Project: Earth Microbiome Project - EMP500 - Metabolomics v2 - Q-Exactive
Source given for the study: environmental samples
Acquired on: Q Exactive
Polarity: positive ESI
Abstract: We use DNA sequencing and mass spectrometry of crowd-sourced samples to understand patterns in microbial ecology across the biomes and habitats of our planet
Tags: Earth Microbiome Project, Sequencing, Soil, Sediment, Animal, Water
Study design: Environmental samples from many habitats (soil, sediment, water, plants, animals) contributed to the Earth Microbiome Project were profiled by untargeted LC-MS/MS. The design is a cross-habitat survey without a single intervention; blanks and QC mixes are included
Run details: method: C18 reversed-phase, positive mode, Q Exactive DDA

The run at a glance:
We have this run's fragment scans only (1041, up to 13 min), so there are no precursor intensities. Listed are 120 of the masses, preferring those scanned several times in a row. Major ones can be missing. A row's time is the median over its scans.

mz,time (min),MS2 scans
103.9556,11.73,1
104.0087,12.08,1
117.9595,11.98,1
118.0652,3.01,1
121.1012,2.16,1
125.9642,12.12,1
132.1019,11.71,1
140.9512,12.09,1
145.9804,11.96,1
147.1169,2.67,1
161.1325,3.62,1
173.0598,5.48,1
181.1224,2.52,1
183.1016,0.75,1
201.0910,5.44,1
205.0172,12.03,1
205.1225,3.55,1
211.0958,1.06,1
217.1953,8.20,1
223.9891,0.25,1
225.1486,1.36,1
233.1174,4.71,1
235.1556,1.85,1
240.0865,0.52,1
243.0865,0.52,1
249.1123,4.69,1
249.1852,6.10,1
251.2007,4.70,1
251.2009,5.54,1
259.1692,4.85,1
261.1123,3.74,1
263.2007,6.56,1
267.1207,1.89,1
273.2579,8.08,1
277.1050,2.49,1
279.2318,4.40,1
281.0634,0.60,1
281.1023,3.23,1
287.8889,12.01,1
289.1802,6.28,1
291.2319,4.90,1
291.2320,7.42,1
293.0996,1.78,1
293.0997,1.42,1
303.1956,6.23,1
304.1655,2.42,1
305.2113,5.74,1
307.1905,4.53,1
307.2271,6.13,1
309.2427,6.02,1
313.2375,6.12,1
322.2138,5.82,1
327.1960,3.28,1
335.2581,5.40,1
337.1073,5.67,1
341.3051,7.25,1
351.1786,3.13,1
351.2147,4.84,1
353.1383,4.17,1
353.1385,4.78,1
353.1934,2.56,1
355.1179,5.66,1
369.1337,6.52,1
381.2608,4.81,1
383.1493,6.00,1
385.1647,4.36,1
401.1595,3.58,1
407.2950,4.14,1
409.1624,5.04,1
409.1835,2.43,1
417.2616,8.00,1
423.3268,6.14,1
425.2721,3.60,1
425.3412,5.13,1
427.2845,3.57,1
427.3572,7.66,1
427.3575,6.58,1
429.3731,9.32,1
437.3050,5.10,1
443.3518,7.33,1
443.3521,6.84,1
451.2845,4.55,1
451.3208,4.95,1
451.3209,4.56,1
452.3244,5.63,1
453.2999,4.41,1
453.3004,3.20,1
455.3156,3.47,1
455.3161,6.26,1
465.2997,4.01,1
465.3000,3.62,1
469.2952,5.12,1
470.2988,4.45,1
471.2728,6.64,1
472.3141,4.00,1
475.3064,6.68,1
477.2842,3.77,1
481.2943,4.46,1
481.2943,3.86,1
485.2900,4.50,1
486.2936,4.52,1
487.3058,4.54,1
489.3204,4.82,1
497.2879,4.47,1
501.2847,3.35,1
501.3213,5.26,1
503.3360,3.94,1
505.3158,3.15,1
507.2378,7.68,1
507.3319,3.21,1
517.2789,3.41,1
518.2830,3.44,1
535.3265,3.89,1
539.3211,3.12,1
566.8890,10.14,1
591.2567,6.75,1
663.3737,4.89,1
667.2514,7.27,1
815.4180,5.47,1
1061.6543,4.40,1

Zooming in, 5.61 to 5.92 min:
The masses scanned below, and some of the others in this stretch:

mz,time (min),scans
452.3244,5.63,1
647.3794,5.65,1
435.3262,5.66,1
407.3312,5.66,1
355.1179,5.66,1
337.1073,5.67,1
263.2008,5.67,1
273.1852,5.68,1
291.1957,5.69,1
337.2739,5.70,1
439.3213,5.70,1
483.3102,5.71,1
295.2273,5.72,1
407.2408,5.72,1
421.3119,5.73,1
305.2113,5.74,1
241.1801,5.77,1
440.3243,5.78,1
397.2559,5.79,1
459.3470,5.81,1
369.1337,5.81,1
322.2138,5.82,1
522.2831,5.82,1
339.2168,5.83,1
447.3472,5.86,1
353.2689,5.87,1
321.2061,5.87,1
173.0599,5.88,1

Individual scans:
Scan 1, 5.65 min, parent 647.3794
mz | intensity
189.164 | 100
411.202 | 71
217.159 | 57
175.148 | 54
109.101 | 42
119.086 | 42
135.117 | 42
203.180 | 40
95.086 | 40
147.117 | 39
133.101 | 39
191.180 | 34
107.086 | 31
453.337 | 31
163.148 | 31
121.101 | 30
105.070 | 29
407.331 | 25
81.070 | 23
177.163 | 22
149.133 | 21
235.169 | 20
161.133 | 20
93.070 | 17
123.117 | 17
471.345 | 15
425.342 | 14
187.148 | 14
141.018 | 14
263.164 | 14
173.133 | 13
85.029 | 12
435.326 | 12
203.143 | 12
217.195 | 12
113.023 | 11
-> C36H55O10+; most likely C36H54O10 as [M+H]+. No structure assigned. (p = 0.82).
Structure candidates for C36H54O10 [M+H]+, most likely first:
- CC1(C(=O)O)CCC2(C)CCC3(C)C(=CC(=O)C4C5(C)CCC(OC6OC(C(=O)O)C(O)C(O)C6O)C(C)(C)C5CCC43C)C2C1 14%
- CC1(C(=O)OC2OC(C(=O)O)C(O)C(O)C2O)CCC2(C)CCC3(C)C(=CC(=O)C4C5(C)CCC(O)C(C)(C)C5CCC43C)C2C1 4%
- CC1(C)CCC2(C(=O)O)CCC3(C)C(=CCC4C5(C)CCC(OC6OC(C(=O)O)C(O)C(O)C6O)C(C)(C=O)C5CCC43C)C2C1 3%
- none of these 79%
Annotated peaks:
- 81.070: C6H9+
- 85.029: C4H5O2+
- 93.070: C7H9+
- 95.086: C7H11+
- 105.070: C8H9+
- 107.086: C8H11+
- 109.101: C8H13+
- 113.023: C5H5O3+
- 119.086: C9H11+
- 123.117: C9H15+
- 141.018: C6H5O4+
- 149.133: C11H17+
- 163.148: C12H19+
- 175.148: C13H19+
- 177.163: C13H21+
- 187.148: C14H19+
- 189.164: C14H21+
- 191.180: C14H23+
- 203.143: C14H19O+
- 203.180: C15H23+
- 217.159: C15H21O+
- 217.195: C16H25+
- 235.169: C15H23O2+
- 263.164: C16H23O3+
- 407.331: C29H43O+
- 411.202: C21H31O8+
- 425.342: C29H45O2+
- 435.326: C30H43O2+
- 453.337: C30H45O3+ (loss of C6H10O7)

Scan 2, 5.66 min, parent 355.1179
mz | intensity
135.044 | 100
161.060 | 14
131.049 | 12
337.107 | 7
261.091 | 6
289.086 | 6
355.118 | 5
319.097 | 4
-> Likely Hinokinin, O=C1OCC(Cc2ccc3c(c2)OCO3)C1Cc1ccc2c(c1)OCO2 (C20H18O6, [M+H]+). (p = 0.79). Class: Furanoid lignans.
Structure candidates for C20H18O6 [M+H]+, most likely first:
- Hinokinin, O=C1OCC(Cc2ccc3c(c2)OCO3)C1Cc1ccc2c(c1)OCO2 79%
- none of these 21%
Annotated peaks:
- 131.049: C9H7O+
- 135.044: C8H7O2+ methylenedioxybenzyl or methoxybenzoyl
- 161.060: C10H9O2+ (loss of C10H10O4)
- 261.091: C18H13O2+ (loss of C2H6O4)
- 289.086: C19H13O3+
- 319.097: C20H15O4+ (loss of 2 H2O)
- 337.107: C20H17O5+ (loss of H2O)
- 355.118: C20H19O6+ (precursor)

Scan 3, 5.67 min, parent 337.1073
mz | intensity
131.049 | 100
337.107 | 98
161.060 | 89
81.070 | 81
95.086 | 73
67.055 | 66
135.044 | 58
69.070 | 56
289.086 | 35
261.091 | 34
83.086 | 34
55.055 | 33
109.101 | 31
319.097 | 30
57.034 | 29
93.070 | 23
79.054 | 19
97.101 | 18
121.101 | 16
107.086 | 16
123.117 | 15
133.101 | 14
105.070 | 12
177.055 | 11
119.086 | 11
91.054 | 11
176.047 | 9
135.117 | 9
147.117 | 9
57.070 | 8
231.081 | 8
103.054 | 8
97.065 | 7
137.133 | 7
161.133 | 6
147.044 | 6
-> Composition C20H17O5+; not identified further. (p = 1.00).
Annotated peaks:
- 55.055: C4H7+
- 57.034: C3H5O+
- 57.070: C4H9+
- 67.055: C5H7+
- 69.070: C5H9+
- 79.054: C6H7+
- 81.070: C6H9+
- 91.054: C7H7+
- 93.070: C7H9+
- 97.065: C6H9O+
- 103.054: C8H7+
- 105.070: C8H9+
- 107.086: C8H11+
- 119.086: C9H11+
- 131.049: C9H7O+
- 135.044: C8H7O2+
- 147.044: C9H7O2+ (loss of C11H10O3)
- 161.060: C10H9O2+ (loss of C10H8O3)
- 177.055: C10H9O3+ (loss of C10H8O2)
- 231.081: C17H11O+ (loss of C3H6O4)
- 261.091: C18H13O2+ (loss of C2H4O3)
- 289.086: C19H13O3+ (loss of CH4O2)
- 319.097: C20H15O4+ (loss of H2O)
- 337.107: C20H17O5+ (precursor)

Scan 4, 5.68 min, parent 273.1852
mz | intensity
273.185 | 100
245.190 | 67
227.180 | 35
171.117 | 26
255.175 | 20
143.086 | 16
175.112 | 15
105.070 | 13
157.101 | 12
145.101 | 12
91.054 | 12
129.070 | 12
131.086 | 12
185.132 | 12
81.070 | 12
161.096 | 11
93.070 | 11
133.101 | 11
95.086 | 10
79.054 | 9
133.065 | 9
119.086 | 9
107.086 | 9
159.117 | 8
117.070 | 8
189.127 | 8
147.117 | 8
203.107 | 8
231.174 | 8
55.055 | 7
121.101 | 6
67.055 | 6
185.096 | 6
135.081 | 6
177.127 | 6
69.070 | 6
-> Composition C18H25O2+; not identified further. (p = 1.00).
Annotated peaks:
- 55.055: C4H7+
- 67.055: C5H7+
- 69.070: C5H9+
- 79.054: C6H7+ (loss of C12H18O2)
- 81.070: C6H9+ (loss of C12H16O2)
- 91.054: C7H7+ (loss of C11H18O2)
- 93.070: C7H9+ (loss of C11H16O2)
- 95.086: C7H11+ (loss of C11H14O2)
- 105.070: C8H9+ (loss of C10H16O2)
- 107.086: C8H11+ (loss of C10H14O2)
- 117.070: C9H9+ (loss of C9H16O2)
- 119.086: C9H11+ (loss of C9H14O2)
- 129.070: C10H9+ (loss of C8H16O2)
- 133.065: C9H9O+ (loss of C9H16O)
- 135.081: C9H11O+ (loss of C9H14O)
- 143.086: C11H11+ (loss of C7H14O2)
- 161.096: C11H13O+ (loss of C7H12O)
- 175.112: C12H15O+ (loss of C6H10O)
- 177.127: C12H17O+ (loss of C6H8O)
- 185.096: C13H13O+ (loss of C5H12O)
- 185.132: C14H17+ (loss of C4H8O2)
- 189.127: C13H17O+ (loss of C5H8O)
- 203.107: C13H15O2+ (loss of C5H10)
- 227.180: C17H23+ (loss of CH2O2)
- 231.174: C16H23O+ (loss of C2H2O)
- 245.190: C17H25O+ (loss of CO)
- 255.175: C18H23O+ (loss of H2O)
- 273.185: C18H25O2+ (precursor)

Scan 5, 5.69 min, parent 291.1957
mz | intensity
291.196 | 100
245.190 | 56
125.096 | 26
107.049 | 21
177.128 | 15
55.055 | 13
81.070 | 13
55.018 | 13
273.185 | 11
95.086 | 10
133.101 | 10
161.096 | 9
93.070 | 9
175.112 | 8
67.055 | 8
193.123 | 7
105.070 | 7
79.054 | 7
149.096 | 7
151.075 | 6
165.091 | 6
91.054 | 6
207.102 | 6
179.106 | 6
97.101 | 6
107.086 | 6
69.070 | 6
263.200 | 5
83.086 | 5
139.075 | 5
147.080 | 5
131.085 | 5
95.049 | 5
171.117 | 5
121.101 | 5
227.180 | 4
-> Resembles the [M+H-H2O]+ spectrum of FA 18:4;O (m/z 275.2006); the precursor differs by +O. Ion formula C18H27O3+. The formula is firmer than the structure.
Annotated peaks:
- 55.018: C3H3O+
- 55.055: C4H7+
- 67.055: C5H7+
- 69.070: C5H9+
- 79.054: C6H7+
- 81.070: C6H9+
- 83.086: C6H11+
- 91.054: C7H7+
- 93.070: C7H9+ (loss of C11H18O3)
- 95.049: C6H7O+ (loss of C12H20O2)
- 95.086: C7H11+ (loss of C11H16O3)
- 97.101: C7H13+ (loss of C11H14O3)
- 105.070: C8H9+ (loss of C10H18O3)
- 107.049: C7H7O+ (loss of C11H20O2)
- 107.086: C8H11+ (loss of C10H16O3)
- 125.096: C8H13O+ (loss of C10H14O2)
- 139.075: C8H11O2+ (loss of C10H16O)
- 147.080: C10H11O+ (loss of C8H16O2)
- 149.096: C10H13O+ (loss of C8H14O2)
- 151.075: C9H11O2+ (loss of C9H16O)
- 161.096: C11H13O+ (loss of C7H14O2)
- 165.091: C10H13O2+ (loss of C8H14O)
- 175.112: C12H15O+ (loss of C6H12O2)
- 177.128: C12H17O+ (loss of C6H10O2)
- 179.106: C11H15O2+ (loss of C7H12O)
- 245.190: C17H25O+ (loss of CH2O2)
- 273.185: C18H25O2+ (loss of H2O)
- 291.196: C18H27O3+ (precursor)

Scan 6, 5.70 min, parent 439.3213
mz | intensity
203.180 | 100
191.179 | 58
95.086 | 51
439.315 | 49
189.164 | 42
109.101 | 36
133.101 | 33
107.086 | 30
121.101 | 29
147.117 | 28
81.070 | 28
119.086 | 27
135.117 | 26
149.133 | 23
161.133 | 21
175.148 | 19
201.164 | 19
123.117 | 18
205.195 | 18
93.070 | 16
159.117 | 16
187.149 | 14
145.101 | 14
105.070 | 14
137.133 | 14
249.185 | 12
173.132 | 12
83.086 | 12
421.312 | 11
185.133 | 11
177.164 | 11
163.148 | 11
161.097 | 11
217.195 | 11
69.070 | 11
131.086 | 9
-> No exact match. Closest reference: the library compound, CC(=CCCC(C)C1CCC2(C)C3=CCC4C(C)(C)C(=O)CCC4(C)C3CCC12C)C(=O)O ([M+H]+ 455.3520), shifted by -16.0313 (-CH4). Formula C29H42O3, [M+H]+. Treat the relationship as a lead only.
Annotated peaks:
- 69.070: C5H9+
- 81.070: C6H9+
- 83.086: C6H11+
- 93.070: C7H9+
- 95.086: C7H11+
- 105.070: C8H9+
- 107.086: C8H11+
- 109.101: C8H13+
- 119.086: C9H11+
- 123.117: C9H15+
- 137.133: C10H17+
- 149.133: C11H17+
- 161.097: C11H13O+
- 163.148: C12H19+
- 175.148: C13H19+
- 185.133: C14H17+
- 187.149: C14H19+
- 189.164: C14H21+
- 201.164: C15H21+
- 203.180: C15H23+
- 249.185: C16H25O2+ (loss of C13H18O)

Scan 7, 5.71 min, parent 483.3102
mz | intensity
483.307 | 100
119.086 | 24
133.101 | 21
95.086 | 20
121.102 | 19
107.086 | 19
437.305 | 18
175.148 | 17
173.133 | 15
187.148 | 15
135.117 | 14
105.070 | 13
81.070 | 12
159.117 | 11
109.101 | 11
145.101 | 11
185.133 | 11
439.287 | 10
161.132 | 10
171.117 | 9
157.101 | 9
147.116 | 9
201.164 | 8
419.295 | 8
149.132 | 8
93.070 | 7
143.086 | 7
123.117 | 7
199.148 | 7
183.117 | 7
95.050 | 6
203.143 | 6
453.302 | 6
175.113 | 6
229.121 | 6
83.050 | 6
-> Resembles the [M+H]+ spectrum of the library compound (CC1(C(=O)O)CCC2(C)CCC3(C)C(=C2C1)CC(=O)C1C2(C)CCC(=O)C(C)(C)C2CCC13C, m/z 469.3312); the precursor differs by +O -H2. Ion C30H43O5+, neutral C30H42O5. Treat the relationship as a lead only.
Annotated peaks:
- 81.070: C6H9+
- 83.050: C5H7O+
- 93.070: C7H9+
- 95.050: C6H7O+
- 95.086: C7H11+
- 105.070: C8H9+
- 107.086: C8H11+
- 109.101: C8H13+
- 119.086: C9H11+
- 123.117: C9H15+
- 149.132: C11H17+
- 175.113: C12H15O+
- 175.148: C13H19+
- 187.148: C14H19+
- 199.148: C15H19+
- 203.143: C14H19O+
- 437.305: C29H41O3+ (loss of CH2O2)
- 483.307: C30H43O5+ (precursor)

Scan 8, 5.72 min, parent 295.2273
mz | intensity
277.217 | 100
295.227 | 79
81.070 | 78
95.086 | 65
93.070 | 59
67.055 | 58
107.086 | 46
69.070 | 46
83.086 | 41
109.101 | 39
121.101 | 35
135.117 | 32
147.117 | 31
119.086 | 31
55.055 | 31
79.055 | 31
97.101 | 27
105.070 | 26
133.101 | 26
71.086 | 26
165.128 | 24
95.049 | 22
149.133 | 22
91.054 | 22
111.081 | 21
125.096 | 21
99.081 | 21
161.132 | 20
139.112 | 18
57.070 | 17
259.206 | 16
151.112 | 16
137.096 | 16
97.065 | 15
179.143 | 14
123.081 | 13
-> Composition C18H31O3+; not identified further. (p = 1.00).
Annotated peaks:
- 55.055: C4H7+
- 57.070: C4H9+
- 67.055: C5H7+
- 69.070: C5H9+
- 71.086: C5H11+
- 79.055: C6H7+
- 81.070: C6H9+
- 83.086: C6H11+
- 91.054: C7H7+
- 93.070: C7H9+
- 95.049: C6H7O+
- 95.086: C7H11+
- 97.065: C6H9O+ (loss of C12H22O2)
- 97.101: C7H13+ (loss of C11H18O3)
- 99.081: C6H11O+ (loss of C12H20O2)
- 105.070: C8H9+ (loss of C10H22O3)
- 107.086: C8H11+ (loss of C10H20O3)
- 109.101: C8H13+ (loss of C10H18O3)
- 111.081: C7H11O+ (loss of C11H20O2)
- 119.086: C9H11+ (loss of C9H20O3)
- 123.081: C8H11O+ (loss of C10H20O2)
- 125.096: C8H13O+ (loss of C10H18O2)
- 137.096: C9H13O+ (loss of C9H18O2)
- 139.112: C9H15O+ (loss of C9H16O2)
- 149.133: C11H17+ (loss of C7H14O3)
- 151.112: C10H15O+ (loss of C8H16O2)
- 165.128: C11H17O+ (loss of C7H14O2)
- 179.143: C12H19O+ (loss of C6H12O2)
- 259.206: C18H27O+ (loss of 2 H2O)
- 277.217: C18H29O2+ (loss of H2O)
- 295.227: C18H31O3+ (precursor)

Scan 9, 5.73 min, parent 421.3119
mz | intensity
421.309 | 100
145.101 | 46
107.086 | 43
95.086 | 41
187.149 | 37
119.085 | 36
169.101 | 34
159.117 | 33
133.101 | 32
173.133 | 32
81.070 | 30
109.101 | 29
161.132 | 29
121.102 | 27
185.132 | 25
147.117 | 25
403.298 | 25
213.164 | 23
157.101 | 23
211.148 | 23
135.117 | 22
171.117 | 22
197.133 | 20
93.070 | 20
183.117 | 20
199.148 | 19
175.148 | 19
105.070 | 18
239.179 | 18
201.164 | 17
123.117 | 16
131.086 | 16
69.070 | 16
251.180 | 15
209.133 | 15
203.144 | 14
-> Elutes with scan 6, and the two masses fit one molecule, C29H42O3, as [M+H]+ there and [M+H-H2O]+ here. The ion is then C29H41O2+.
Annotated peaks:
- 69.070: C5H9+
- 81.070: C6H9+
- 93.070: C7H9+
- 95.086: C7H11+
- 105.070: C8H9+
- 107.086: C8H11+
- 109.101: C8H13+
- 119.085: C9H11+
- 123.117: C9H15+
- 169.101: C13H13+
- 175.148: C13H19+
- 183.117: C14H15+
- 185.132: C14H17+
- 187.149: C14H19+
- 197.133: C15H17+
- 199.148: C15H19+
- 201.164: C15H21+
- 203.144: C14H19O+
- 209.133: C16H17+
- 211.148: C16H19+
- 213.164: C16H21+
- 239.179: C18H23+ (loss of C11H18O2)
- 251.180: C19H23+ (loss of C10H18O2)
- 421.309: C29H41O2+ (precursor)

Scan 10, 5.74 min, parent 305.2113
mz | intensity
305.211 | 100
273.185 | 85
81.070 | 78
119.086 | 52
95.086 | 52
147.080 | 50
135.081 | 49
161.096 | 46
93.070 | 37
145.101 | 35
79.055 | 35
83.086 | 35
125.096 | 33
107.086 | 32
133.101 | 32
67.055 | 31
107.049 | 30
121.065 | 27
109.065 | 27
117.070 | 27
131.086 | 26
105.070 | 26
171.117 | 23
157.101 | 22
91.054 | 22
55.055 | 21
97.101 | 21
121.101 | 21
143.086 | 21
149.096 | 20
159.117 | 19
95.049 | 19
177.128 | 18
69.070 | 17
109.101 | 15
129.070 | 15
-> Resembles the [M+H-H2O]+ spectrum of FA 18:3;O2 (m/z 293.2111); the precursor differs by +C. Ion formula C19H29O3+. The link is tentative.
Annotated peaks:
- 55.055: C4H7+
- 67.055: C5H7+
- 69.070: C5H9+
- 79.055: C6H7+
- 81.070: C6H9+
- 83.086: C6H11+
- 91.054: C7H7+
- 93.070: C7H9+
- 95.049: C6H7O+
- 95.086: C7H11+
- 97.101: C7H13+
- 105.070: C8H9+
- 107.049: C7H7O+ (loss of C12H22O2)
- 107.086: C8H11+ (loss of C11H18O3)
- 109.065: C7H9O+ (loss of C12H20O2)
- 109.101: C8H13+ (loss of C11H16O3)
- 117.070: C9H9+ (loss of C10H20O3)
- 119.086: C9H11+ (loss of C10H18O3)
- 121.065: C8H9O+ (loss of C11H20O2)
- 125.096: C8H13O+ (loss of C11H16O2)
- 129.070: C10H9+ (loss of C9H20O3)
- 135.081: C9H11O+ (loss of C10H18O2)
- 143.086: C11H11+ (loss of C8H18O3)
- 147.080: C10H11O+ (loss of C9H18O2)
- 149.096: C10H13O+ (loss of C9H16O2)
- 161.096: C11H13O+ (loss of C8H16O2)
- 177.128: C12H17O+ (loss of C7H12O2)
- 305.211: C19H29O3+ (precursor)

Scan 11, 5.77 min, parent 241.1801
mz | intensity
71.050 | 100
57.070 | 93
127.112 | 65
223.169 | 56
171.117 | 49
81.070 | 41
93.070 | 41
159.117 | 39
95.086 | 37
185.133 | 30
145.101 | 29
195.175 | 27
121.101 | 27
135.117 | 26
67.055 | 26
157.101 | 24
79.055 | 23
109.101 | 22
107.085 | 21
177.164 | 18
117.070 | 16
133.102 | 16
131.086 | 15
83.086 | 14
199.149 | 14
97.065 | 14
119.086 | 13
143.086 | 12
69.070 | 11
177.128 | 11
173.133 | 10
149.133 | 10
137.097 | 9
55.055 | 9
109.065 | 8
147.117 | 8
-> Composition C14H25O3+; not identified further. (p = 0.99).
Annotated peaks:
- 55.055: C4H7+ (loss of C10H18O3)
- 57.070: C4H9+ (loss of C10H16O3)
- 67.055: C5H7+ (loss of C9H18O3)
- 69.070: C5H9+ (loss of C9H16O3)
- 71.050: C4H7O+ (loss of C10H18O2)
- 79.055: C6H7+ (loss of C8H18O3)
- 81.070: C6H9+ (loss of C8H16O3)
- 83.086: C6H11+ (loss of C8H14O3)
- 93.070: C7H9+ (loss of C7H16O3)
- 95.086: C7H11+ (loss of C7H14O3)
- 97.065: C6H9O+ (loss of C8H16O2)
- 107.085: C8H11+ (loss of C6H14O3)
- 109.065: C7H9O+ (loss of C7H16O2)
- 109.101: C8H13+ (loss of C6H12O3)
- 117.070: C9H9+
- 119.086: C9H11+
- 127.112: C8H15O+ (loss of C6H10O2)
- 137.097: C9H13O+ (loss of C5H12O2)
- 143.086: C11H11+
- 149.133: C11H17+ (loss of C3H8O3)
- 177.128: C12H17O+
- 177.164: C13H21+ (loss of CH2O2 + H2O)
- 195.175: C13H23O+ (loss of CH2O2)
- 223.169: C14H23O2+ (loss of H2O)

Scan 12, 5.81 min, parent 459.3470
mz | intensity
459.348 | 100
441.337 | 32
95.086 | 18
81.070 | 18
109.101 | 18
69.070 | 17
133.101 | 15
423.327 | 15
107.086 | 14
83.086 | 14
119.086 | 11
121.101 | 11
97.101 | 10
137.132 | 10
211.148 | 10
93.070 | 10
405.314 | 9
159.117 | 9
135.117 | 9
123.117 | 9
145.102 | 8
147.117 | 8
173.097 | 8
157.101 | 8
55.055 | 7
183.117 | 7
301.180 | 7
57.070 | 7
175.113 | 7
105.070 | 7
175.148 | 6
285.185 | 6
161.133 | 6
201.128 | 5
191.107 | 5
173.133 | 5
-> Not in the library, but it fragments like Ergosterol peroxide (CC(C)C(C)C=CC(C)C1CCC2C1(C)CCC1C23C=CC2(CC(O)CCC12C)OO3) offset by +30.0106 = +CH2O. So [M+H]+ of C29H46O4. The scaffold is a hypothesis.
Annotated peaks:
- 55.055: C4H7+
- 57.070: C4H9+
- 69.070: C5H9+
- 81.070: C6H9+
- 83.086: C6H11+
- 93.070: C7H9+
- 95.086: C7H11+
- 97.101: C7H13+
- 105.070: C8H9+
- 107.086: C8H11+
- 109.101: C8H13+
- 119.086: C9H11+
- 123.117: C9H15+
- 137.132: C10H17+
- 173.097: C12H13O+
- 175.113: C12H15O+
- 175.148: C13H19+
- 191.107: C12H15O2+
- 201.128: C14H17O+
- 423.327: C29H43O2+ (loss of 2 H2O)
- 441.337: C29H45O3+ (loss of H2O)
- 459.348: C29H47O4+ (precursor)

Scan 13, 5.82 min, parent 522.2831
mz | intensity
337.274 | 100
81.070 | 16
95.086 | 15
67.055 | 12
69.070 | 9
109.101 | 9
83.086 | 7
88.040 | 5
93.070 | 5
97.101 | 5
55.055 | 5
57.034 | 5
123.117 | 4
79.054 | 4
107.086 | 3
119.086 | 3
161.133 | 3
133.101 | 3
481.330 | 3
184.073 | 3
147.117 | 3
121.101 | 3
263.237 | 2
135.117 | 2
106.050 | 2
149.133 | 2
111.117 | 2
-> Composition C24H45NO9P+; not identified further. (p = 0.99). Class: Glycerophospholipids.
Annotated peaks:
- 55.055: C4H7+
- 57.034: C3H5O+
- 67.055: C5H7+
- 69.070: C5H9+
- 81.070: C6H9+
- 83.086: C6H11+
- 88.040: C3H6NO2+
- 93.070: C7H9+
- 95.086: C7H11+
- 97.101: C7H13+
- 109.101: C8H13+
- 123.117: C9H15+
- 337.274: C21H37O3+ (loss of C3H8NO6P)

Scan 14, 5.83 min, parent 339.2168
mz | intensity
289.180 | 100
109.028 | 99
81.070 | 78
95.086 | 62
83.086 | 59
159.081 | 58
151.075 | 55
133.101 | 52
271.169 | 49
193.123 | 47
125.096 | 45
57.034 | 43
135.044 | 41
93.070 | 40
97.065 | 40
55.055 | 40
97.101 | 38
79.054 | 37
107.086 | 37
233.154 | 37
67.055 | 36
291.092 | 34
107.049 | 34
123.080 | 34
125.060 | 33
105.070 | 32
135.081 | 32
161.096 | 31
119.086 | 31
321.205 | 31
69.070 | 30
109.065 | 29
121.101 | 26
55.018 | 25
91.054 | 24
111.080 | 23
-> Composition C19H31O5+; not identified further. (p = 1.00).
Annotated peaks:
- 55.018: C3H3O+
- 55.055: C4H7+
- 57.034: C3H5O+
- 67.055: C5H7+
- 69.070: C5H9+
- 79.054: C6H7+
- 81.070: C6H9+
- 83.086: C6H11+
- 91.054: C7H7+
- 93.070: C7H9+
- 95.086: C7H11+
- 97.065: C6H9O+
- 97.101: C7H13+
- 105.070: C8H9+
- 107.049: C7H7O+
- 107.086: C8H11+
- 109.028: C6H5O2+
- 109.065: C7H9O+
- 111.080: C7H11O+
- 119.086: C9H11+
- 123.080: C8H11O+
- 125.060: C7H9O2+
- 125.096: C8H13O+
- 135.044: C8H7O2+
- 135.081: C9H11O+
- 151.075: C9H11O2+ (loss of C10H20O3)
- 159.081: C11H11O+
- 161.096: C11H13O+ (loss of C8H18O4)
- 193.123: C12H17O2+ (loss of C7H14O3)
- 233.154: C15H21O2+ (loss of C4H10O3)
- 271.169: C18H23O2+
- 289.180: C18H25O3+
- 321.205: C19H29O4+ (loss of H2O)

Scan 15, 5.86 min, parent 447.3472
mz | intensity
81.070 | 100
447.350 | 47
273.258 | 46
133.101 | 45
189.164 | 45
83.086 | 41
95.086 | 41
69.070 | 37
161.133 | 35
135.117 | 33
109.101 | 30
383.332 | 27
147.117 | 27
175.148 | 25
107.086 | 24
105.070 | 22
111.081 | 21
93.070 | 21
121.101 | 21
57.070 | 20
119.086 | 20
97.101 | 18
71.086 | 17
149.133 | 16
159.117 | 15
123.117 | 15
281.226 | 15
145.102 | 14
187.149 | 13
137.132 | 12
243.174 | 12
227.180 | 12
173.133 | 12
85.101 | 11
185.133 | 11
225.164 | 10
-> Composition C28H47O4+; not identified further. (p = 1.00).
Annotated peaks:
- 57.070: C4H9+
- 69.070: C5H9+
- 71.086: C5H11+
- 81.070: C6H9+
- 83.086: C6H11+
- 85.101: C6H13+
- 93.070: C7H9+
- 95.086: C7H11+
- 97.101: C7H13+
- 105.070: C8H9+
- 107.086: C8H11+
- 109.101: C8H13+
- 111.081: C7H11O+
- 119.086: C9H11+
- 123.117: C9H15+
- 137.132: C10H17+
- 149.133: C11H17+
- 175.148: C13H19+
- 185.133: C14H17+
- 187.149: C14H19+
- 189.164: C14H21+
- 225.164: C17H21+
- 227.180: C17H23+
- 243.174: C17H23O+
- 273.258: C20H33+ (loss of C8H14O4)
- 383.332: C27H43O+ (loss of CH2O2 + H2O)
- 447.350: C28H47O4+ (precursor)

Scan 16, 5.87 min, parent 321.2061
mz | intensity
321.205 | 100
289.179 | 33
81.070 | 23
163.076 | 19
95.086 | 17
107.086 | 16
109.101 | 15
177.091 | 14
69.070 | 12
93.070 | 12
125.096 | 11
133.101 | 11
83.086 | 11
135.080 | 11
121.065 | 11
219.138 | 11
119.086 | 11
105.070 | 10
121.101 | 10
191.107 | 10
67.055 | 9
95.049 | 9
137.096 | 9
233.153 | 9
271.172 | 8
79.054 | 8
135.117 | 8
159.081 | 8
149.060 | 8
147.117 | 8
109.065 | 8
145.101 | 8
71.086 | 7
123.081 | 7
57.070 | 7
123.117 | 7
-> Composition C19H29O4+; not identified further. (p = 1.00).
Annotated peaks:
- 57.070: C4H9+
- 67.055: C5H7+
- 69.070: C5H9+
- 71.086: C5H11+
- 79.054: C6H7+
- 81.070: C6H9+
- 83.086: C6H11+
- 93.070: C7H9+
- 95.049: C6H7O+
- 95.086: C7H11+
- 105.070: C8H9+
- 107.086: C8H11+
- 109.065: C7H9O+
- 109.101: C8H13+
- 119.086: C9H11+
- 121.065: C8H9O+
- 123.081: C8H11O+ (loss of C11H18O3)
- 123.117: C9H15+ (loss of C10H14O4)
- 125.096: C8H13O+ (loss of C11H16O3)
- 135.080: C9H11O+ (loss of C10H18O3)
- 137.096: C9H13O+ (loss of C10H16O3)
- 149.060: C9H9O2+ (loss of C10H20O2)
- 159.081: C11H11O+ (loss of C8H18O3)
- 163.076: C10H11O2+ (loss of C9H18O2)
- 177.091: C11H13O2+ (loss of C8H16O2)
- 191.107: C12H15O2+ (loss of C7H14O2)
- 219.138: C14H19O2+ (loss of C5H10O2)
- 233.153: C15H21O2+ (loss of C4H8O2)
- 289.179: C18H25O3+ (loss of CH4O)
- 321.205: C19H29O4+ (precursor)

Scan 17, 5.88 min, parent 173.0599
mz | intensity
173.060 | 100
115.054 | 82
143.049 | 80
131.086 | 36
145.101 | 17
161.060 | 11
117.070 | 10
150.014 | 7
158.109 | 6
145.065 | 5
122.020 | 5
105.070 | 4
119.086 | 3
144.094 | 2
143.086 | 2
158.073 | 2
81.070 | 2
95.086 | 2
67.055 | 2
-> Composition C11H9O2+; not identified further. (p = 1.00).
Annotated peaks:
- 115.054: C9H7+ (loss of C2H2O2)
- 117.070: C9H9+ (loss of C2O2)
- 143.049: C10H7O+ (loss of CH2O)
- 145.065: C10H9O+ (loss of CO)
- 173.060: C11H9O2+ (precursor)

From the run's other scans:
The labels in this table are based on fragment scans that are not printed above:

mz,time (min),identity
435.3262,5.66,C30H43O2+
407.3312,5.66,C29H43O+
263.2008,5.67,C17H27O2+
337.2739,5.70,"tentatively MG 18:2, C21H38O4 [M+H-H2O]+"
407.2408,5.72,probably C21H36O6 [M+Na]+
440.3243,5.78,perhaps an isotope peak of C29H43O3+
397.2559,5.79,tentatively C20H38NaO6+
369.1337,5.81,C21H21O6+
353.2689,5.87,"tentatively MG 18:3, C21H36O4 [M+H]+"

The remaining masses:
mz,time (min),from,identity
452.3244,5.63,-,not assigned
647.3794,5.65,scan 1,probably C36H54O10 [M+H]+
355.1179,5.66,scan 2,"likely Hinokinin, C20H18O6 [M+H]+"
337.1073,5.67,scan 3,C20H17O5+
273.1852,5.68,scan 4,C18H25O2+
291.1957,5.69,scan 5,C18H27O3+
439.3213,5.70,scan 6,probably C29H42O3 [M+H]+
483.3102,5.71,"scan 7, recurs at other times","probably C30H42O5 [M+H]+ (perhaps background, or a peak's tail)"
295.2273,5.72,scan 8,C18H31O3+
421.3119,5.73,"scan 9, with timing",probably [M+H-H2O]+ of the molecule that gives 439.3213 (C29H42O3)
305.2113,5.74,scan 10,C19H29O3+
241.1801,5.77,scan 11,C14H25O3+
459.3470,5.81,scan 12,probably C29H46O4 [M+H]+
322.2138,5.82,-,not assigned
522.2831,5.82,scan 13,C24H45NO9P+
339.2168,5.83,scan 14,C19H31O5+
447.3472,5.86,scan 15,C28H47O4+
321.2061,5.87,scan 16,C19H29O4+
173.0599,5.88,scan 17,C11H9O2+

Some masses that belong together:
- At 5.70 min, 2 masses probably come from one molecule, C29H42O3: 439.3213 [M+H]+ and 421.3119 [M+H-H2O]+.